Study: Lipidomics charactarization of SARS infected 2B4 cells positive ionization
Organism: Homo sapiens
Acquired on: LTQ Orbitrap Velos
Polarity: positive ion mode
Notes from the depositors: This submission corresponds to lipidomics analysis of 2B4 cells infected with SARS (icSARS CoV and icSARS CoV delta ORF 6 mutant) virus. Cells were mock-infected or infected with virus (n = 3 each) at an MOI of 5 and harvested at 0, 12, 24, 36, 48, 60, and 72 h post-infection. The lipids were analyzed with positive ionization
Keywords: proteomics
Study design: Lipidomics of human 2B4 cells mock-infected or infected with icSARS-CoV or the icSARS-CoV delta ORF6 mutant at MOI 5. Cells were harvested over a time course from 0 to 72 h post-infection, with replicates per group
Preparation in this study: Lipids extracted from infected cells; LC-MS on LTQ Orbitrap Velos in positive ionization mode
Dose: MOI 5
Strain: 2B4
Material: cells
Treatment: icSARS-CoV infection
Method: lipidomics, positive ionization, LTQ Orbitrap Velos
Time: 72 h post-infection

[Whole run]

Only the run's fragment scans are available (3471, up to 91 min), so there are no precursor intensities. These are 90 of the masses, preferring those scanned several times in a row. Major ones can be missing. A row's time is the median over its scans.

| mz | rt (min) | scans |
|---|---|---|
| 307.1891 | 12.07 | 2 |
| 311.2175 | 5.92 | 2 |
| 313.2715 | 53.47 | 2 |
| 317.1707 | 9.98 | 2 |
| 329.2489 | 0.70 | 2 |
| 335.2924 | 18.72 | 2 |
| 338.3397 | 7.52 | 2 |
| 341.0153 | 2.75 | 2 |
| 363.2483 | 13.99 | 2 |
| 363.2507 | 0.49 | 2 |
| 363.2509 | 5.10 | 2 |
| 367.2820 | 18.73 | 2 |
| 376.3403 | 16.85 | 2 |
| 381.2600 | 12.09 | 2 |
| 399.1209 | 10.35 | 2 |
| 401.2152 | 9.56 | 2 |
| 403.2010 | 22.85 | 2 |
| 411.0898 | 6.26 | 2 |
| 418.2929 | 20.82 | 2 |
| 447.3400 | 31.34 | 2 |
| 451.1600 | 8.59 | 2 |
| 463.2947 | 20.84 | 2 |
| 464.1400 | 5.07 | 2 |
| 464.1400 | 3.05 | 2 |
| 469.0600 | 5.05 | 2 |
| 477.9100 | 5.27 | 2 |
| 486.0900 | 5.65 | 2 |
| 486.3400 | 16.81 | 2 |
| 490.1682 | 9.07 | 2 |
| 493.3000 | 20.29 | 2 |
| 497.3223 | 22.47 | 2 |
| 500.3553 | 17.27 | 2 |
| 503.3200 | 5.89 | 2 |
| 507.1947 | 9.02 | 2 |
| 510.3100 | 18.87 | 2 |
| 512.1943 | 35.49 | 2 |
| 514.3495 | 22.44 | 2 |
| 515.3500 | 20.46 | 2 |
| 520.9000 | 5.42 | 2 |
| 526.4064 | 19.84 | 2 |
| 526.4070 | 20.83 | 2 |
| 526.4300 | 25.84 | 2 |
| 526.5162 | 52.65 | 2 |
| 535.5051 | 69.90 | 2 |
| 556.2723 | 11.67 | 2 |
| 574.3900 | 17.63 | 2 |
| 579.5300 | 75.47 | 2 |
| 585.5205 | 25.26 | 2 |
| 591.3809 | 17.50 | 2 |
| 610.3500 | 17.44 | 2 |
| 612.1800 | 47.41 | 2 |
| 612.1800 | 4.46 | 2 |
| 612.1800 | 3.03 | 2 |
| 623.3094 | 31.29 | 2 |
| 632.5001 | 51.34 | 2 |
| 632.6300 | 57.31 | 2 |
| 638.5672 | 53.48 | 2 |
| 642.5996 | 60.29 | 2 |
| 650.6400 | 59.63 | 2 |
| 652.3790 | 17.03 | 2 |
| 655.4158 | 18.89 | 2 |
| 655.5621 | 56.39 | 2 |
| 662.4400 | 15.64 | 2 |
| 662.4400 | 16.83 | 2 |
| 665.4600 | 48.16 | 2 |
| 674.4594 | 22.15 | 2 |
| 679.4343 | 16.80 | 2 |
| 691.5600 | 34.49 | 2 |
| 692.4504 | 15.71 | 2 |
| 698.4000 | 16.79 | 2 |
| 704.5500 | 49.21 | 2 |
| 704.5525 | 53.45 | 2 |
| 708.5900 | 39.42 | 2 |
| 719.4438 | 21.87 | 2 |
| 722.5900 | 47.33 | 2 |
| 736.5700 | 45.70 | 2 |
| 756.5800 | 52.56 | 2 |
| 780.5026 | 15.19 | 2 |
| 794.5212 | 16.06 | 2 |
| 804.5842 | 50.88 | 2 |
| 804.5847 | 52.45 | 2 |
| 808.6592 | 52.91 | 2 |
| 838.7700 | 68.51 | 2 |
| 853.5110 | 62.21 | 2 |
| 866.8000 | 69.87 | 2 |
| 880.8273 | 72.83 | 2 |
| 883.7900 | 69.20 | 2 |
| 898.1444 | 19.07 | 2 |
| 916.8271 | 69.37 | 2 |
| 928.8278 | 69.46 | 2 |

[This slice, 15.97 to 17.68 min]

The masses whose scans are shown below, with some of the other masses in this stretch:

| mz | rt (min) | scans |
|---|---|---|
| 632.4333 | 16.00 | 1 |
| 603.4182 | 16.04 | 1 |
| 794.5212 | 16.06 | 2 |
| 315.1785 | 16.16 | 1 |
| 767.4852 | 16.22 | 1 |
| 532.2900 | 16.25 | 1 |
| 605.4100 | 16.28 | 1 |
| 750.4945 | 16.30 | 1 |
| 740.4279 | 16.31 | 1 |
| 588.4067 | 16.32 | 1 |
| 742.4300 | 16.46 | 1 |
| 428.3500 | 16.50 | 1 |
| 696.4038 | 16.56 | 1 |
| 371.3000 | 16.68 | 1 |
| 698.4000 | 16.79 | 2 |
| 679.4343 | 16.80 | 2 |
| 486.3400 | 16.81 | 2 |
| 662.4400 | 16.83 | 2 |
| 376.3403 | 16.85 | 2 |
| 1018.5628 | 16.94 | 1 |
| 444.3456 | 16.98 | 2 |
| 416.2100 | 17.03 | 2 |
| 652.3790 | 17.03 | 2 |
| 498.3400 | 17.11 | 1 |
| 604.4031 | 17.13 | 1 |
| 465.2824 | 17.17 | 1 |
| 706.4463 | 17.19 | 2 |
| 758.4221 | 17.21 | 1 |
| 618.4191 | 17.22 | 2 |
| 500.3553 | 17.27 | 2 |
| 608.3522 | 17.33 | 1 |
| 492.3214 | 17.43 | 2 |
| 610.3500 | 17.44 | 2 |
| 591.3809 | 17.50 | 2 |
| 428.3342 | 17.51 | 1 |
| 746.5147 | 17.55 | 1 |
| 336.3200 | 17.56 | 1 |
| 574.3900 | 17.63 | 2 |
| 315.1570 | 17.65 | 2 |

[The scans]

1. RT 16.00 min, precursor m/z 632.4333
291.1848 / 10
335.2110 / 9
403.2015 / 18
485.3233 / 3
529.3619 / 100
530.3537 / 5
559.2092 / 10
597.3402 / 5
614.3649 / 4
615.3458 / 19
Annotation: Ion formula probably C33H62NO10+. A better scan would help confirm this.

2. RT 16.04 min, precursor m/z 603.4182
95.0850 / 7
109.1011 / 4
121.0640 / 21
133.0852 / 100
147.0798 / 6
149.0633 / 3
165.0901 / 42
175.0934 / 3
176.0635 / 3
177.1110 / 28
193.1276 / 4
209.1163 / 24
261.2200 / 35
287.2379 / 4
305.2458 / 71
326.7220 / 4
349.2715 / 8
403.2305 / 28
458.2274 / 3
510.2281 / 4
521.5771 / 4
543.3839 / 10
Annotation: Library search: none. Tentative formulas, best first: C31H59N2O9+ 0.41. Small ions: 133.0852 C6H13O3+, 121.0640 C8H9O+, 95.0850 C7H11+. Commonly read as 133.0852 (polyethylene glycol unit), though other structures fit.

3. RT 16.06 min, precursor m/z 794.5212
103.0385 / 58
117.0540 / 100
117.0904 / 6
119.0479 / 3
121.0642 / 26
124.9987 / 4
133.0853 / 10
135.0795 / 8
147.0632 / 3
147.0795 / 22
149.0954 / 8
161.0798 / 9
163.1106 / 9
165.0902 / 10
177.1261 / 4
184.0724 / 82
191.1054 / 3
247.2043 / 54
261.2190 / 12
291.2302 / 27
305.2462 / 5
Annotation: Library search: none. No confident formula. Small ions: 149.0954 C10H13O+, 135.0795 C9H11O+, 133.0853 C6H13O3+, 121.0642 C8H9O+, 117.0904 C6H13O2+, 117.0540 C5H9O3+, 103.0385 C4H7O3+.

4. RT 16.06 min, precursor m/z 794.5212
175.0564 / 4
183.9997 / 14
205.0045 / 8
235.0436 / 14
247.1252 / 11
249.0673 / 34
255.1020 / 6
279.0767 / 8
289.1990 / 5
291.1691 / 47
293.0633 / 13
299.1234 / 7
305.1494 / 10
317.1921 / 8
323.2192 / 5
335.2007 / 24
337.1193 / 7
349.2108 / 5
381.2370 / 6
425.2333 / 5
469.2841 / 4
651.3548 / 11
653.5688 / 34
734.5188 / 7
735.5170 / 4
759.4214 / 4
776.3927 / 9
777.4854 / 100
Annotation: Composition C40H76NO14+; not identified further. A better scan would help confirm this.

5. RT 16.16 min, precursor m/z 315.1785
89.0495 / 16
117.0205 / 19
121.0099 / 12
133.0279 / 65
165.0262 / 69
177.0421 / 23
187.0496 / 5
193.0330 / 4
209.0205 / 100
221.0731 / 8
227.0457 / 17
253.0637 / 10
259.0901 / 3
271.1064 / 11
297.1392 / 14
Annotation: Composition C16H27O6+; not identified further. A better scan would help confirm this. Some main peaks are unassigned, so the spectrum may be mixed.

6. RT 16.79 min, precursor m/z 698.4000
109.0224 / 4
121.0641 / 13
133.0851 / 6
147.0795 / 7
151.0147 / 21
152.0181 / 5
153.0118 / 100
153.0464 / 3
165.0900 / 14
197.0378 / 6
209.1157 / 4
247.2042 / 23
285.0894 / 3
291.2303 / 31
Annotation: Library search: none. No confident formula. Small ions: 133.0851 C6H13O3+, 121.0641 C8H9O+.

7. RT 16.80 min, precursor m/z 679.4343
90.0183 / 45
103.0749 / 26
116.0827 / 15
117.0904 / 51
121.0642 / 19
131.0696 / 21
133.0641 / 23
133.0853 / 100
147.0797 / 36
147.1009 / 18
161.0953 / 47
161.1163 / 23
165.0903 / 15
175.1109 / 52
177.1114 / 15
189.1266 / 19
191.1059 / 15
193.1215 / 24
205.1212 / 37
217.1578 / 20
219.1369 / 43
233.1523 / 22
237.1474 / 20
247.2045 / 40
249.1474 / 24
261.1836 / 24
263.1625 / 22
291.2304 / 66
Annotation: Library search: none. Tentative formulas, best first: C36H64NaO10+ 0.17. Small ions: 161.1163 C8H17O3+, 147.1009 C7H15O3+, 133.0853 C6H13O3+, 131.0696 C6H11O3+, 121.0642 C8H9O+, 117.0904 C6H13O2+, 103.0749 C5H11O2+. Commonly read as 133.0853 (polyethylene glycol unit), though other structures fit.

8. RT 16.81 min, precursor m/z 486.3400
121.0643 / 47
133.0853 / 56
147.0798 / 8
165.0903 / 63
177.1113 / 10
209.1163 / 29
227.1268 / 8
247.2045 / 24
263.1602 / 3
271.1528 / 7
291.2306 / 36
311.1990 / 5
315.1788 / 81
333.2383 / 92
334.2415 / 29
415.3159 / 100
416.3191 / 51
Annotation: Ion C26H48NO7+, likely [M+NH4]+ of C26H44O7; structure open. (p = 0.86).
Peaks:
- 315.1788 = C16H27O6+ (loss of C10H21NO)
- 291.2306 = C19H31O2+ (loss of C7H17NO5)
- 271.1528 = C14H23O5+
- 247.2045 = C17H27O+
- 227.1268 = C12H19O4+
- 209.1163 = C12H17O3+
- 165.0903 = C10H13O2+
- 147.0798 = C10H11O+
- 121.0643 = C8H9O+
Chance of each structure for C26H44O7 [M+NH4]+:
- CCCCCCCCCc1ccc(OCCOCCOCCOCCOCCC(=O)O)cc1, p=0.48
- other, p=0.52

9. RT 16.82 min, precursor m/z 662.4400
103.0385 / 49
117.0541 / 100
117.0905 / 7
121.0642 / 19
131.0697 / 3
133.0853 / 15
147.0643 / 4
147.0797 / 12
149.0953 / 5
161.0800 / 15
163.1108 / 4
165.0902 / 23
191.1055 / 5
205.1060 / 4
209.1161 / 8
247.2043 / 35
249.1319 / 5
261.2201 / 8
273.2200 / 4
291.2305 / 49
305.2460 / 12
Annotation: [M+NH4]+ of C34H60O11; a weak lead is CCCCCCCCCc1ccc(OCCOCCOCCOCCOCCOCCOCCOCCOCC(=O)OC)cc1 or something close to it. (p = 0.52). Likely class: Phenol ethers.
Peaks:
- 305.2460 = C20H33O2+
- 291.2305 = C19H31O2+
- 261.2201 = C18H29O+
- 249.1319 = C11H21O6+
- 247.2043 = C17H27O+
- 209.1161 = C12H17O3+
- 191.1055 = C12H15O2+
- 165.0902 = C10H13O2+
- 161.0800 = C7H13O4+
- 149.0953 = C10H13O+
- 147.0797 = C10H11O+
- 147.0643 = C6H11O4+
- 133.0853 = C6H13O3+
- 121.0642 = C8H9O+
- 117.0905 = C6H13O2+
- 117.0541 = C5H9O3+
- 103.0385 = C4H7O3+
Chance of each structure for C34H60O11 [M+NH4]+:
- CCCCCCCCCc1ccc(OCCOCCOCCOCCOCCOCCOCCOCCOCC(=O)OC)cc1, p=0.41
- CCCCCCCCCc1ccc(OCCOCCOCCOCCOCCOCCOCCOCCOCCC(=O)O)cc1, p=0.17
- other, p=0.42

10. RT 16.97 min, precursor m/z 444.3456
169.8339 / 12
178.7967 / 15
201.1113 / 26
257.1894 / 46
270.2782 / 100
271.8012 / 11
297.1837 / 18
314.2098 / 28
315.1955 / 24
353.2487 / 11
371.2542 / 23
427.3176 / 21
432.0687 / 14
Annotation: Ion formula probably C28H46NO3+. (p = 0.85).
Peaks:
- 427.3176 = C28H43O3+ (loss of NH3)
- 314.2098 = C20H28NO2+ (loss of C8H18O)
- 270.2782 = C17H36NO+ (loss of C11H10O2)
- 257.1894 = C18H25O+ (loss of C10H21NO2)

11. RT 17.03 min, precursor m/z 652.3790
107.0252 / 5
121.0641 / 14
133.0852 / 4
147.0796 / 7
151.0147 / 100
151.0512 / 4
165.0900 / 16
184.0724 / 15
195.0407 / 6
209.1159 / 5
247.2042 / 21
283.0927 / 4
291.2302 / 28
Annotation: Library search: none. Tentative formulas, best first: C31H59NO11P+ 0.61. Under C31H59NO11P+: assigned product ions: 291.2302 C19H31O2+, 247.2042 C17H27O+, 209.1159 C12H17O3+, 195.0407 C6H12O5P+, 184.0724 C5H15NO4P+, 165.0900 C10H13O2+, 151.0512 C5H12O3P+, 151.0147 C4H8O4P+, 147.0796 C10H11O+, 133.0852 C6H13O3+, 121.0641 C8H9O+.

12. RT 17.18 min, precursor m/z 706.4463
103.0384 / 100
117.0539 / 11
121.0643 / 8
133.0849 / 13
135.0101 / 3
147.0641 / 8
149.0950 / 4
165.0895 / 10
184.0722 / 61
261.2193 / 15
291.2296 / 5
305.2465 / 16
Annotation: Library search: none. Tentative formulas, best first: C39H64NO10+ 0.15. Small ions: 121.0643 C8H9O+, 117.0539 C5H9O3+, 103.0384 C4H7O3+.

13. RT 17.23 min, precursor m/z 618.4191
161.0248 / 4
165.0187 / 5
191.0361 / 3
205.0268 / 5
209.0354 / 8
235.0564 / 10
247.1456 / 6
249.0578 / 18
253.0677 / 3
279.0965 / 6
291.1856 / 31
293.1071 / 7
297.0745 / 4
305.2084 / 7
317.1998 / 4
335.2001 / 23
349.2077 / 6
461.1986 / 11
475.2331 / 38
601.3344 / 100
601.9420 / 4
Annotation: Ion formula probably C32H60NO10+. A better scan would help confirm this. Some main peaks are unassigned, so the spectrum may be mixed.

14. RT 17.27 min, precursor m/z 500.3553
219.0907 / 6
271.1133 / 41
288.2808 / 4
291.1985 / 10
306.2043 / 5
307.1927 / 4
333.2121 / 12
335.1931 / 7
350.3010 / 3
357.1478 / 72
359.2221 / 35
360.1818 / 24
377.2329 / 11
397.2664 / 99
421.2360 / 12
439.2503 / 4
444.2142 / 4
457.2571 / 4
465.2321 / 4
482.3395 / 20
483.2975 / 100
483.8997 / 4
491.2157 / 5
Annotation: Composition C27H50NO7+; not identified further. A better scan would help confirm this. Some main peaks are unassigned, so the spectrum may be mixed.

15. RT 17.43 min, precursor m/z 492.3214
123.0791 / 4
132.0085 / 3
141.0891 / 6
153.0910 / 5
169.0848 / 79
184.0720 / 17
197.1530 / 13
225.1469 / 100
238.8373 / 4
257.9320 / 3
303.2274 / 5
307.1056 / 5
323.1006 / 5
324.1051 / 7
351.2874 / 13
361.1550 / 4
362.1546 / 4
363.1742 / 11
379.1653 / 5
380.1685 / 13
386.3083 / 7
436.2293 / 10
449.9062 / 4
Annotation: Ion formula probably C28H47NO4P+. A better scan would help confirm this.

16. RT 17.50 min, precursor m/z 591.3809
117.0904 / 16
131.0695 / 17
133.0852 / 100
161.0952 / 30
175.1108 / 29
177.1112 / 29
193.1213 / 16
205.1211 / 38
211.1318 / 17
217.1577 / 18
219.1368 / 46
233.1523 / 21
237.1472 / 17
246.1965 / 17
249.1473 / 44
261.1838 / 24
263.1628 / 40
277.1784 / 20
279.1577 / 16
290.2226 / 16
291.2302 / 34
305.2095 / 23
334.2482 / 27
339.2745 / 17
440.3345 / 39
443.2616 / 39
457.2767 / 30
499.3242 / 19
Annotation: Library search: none. Tentative formulas, best first: C29H55N2O10+ 0.46. Small ions: 133.0852 C6H13O3+, 131.0695 C6H11O3+, 117.0904 C6H13O2+. Commonly read as 133.0852 (polyethylene glycol unit), though other structures fit.

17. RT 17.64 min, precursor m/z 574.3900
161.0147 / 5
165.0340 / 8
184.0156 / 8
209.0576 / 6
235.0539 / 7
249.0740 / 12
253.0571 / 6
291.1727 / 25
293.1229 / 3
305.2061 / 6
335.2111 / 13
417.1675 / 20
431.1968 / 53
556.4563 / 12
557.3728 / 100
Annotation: Composition C30H56NO9+; not identified further. A better scan would help confirm this.

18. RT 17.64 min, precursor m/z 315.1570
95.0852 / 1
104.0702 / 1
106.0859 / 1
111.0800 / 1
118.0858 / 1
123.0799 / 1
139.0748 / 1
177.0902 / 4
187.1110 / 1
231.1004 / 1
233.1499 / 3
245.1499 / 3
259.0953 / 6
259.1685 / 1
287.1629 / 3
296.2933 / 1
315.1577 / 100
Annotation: Ion formula probably C19H23O4+. A better scan would help confirm this. (p = 0.82).
Peaks:
- 315.1577 = C19H23O4+ (precursor)
- 287.1629 = C18H23O3+ (loss of CO)
- 259.1685 = C17H23O2+ (loss of C2O2)
- 259.0953 = C15H15O4+ (loss of C4H8)
- 231.1004 = C14H15O3+ (loss of C5H8O)
- 187.1110 = C13H15O+ (loss of C6H8O3)
- 177.0902 = C11H13O2+ (loss of C8H10O2)
- 139.0748 = C8H11O2+ (loss of C11H12O2)
- 123.0799 = C8H11O+ (loss of C11H12O3)
- 111.0800 = C7H11O+
- 95.0852 = C7H11+

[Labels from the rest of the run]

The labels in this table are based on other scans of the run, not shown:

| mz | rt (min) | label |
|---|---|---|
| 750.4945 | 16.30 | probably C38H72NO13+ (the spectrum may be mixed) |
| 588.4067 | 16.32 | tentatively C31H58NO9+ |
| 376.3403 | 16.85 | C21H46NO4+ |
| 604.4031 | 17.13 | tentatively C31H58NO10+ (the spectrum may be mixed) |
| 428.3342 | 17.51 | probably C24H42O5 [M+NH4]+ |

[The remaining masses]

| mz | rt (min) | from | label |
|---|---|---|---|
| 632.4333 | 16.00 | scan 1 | tentatively C33H62NO10+ |
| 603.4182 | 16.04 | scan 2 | unknown |
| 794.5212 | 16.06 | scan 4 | probably C40H76NO14+ |
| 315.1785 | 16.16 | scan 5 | probably C16H27O6+ (the spectrum may be mixed) |
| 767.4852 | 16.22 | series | likely an ethoxylated polymer, one of a series with steps of C2H4O |
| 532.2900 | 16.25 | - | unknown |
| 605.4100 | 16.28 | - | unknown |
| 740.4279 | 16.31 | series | likely an ethoxylated polymer, one of a series with steps of C2H4O |
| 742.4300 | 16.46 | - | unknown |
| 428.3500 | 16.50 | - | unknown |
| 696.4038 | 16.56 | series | likely an ethoxylated polymer, one of a series with steps of C2H4O |
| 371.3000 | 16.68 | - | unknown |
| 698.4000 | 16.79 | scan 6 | unknown |
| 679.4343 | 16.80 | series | likely an ethoxylated polymer, one of a series with steps of C2H4O |
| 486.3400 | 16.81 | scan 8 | probably C26H44O7 [M+NH4]+ |
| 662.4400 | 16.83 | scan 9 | tentatively CCCCCCCCCc1ccc(OCCOCCOCCOCCOCCOCCOCCOCCOCC(=O)OC)cc1 or an isomer, C34H60O11 [M+NH4]+, usually a lab contaminant |
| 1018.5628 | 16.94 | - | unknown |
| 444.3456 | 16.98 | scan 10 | tentatively C28H46NO3+ |
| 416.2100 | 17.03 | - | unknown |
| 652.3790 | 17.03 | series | likely an ethoxylated polymer, one of a series with steps of C2H4O |
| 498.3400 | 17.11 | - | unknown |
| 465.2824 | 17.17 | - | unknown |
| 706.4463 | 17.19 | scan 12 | unknown |
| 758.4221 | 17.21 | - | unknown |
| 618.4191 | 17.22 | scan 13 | tentatively C32H60NO10+ (the spectrum may be mixed) |
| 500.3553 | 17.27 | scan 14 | probably C27H50NO7+ (the spectrum may be mixed) |
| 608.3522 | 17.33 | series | likely an ethoxylated polymer, one of a series with steps of C2H4O |
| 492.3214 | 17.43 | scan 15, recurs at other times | tentatively C28H47NO4P+ (perhaps background, or a peak's tail) |
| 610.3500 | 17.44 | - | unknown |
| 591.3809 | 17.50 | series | likely an ethoxylated polymer, one of a series with steps of C2H4O |
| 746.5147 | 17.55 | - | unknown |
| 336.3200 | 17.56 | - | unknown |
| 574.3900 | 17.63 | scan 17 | probably C30H56NO9+ |
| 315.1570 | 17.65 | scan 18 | tentatively C19H23O4+ |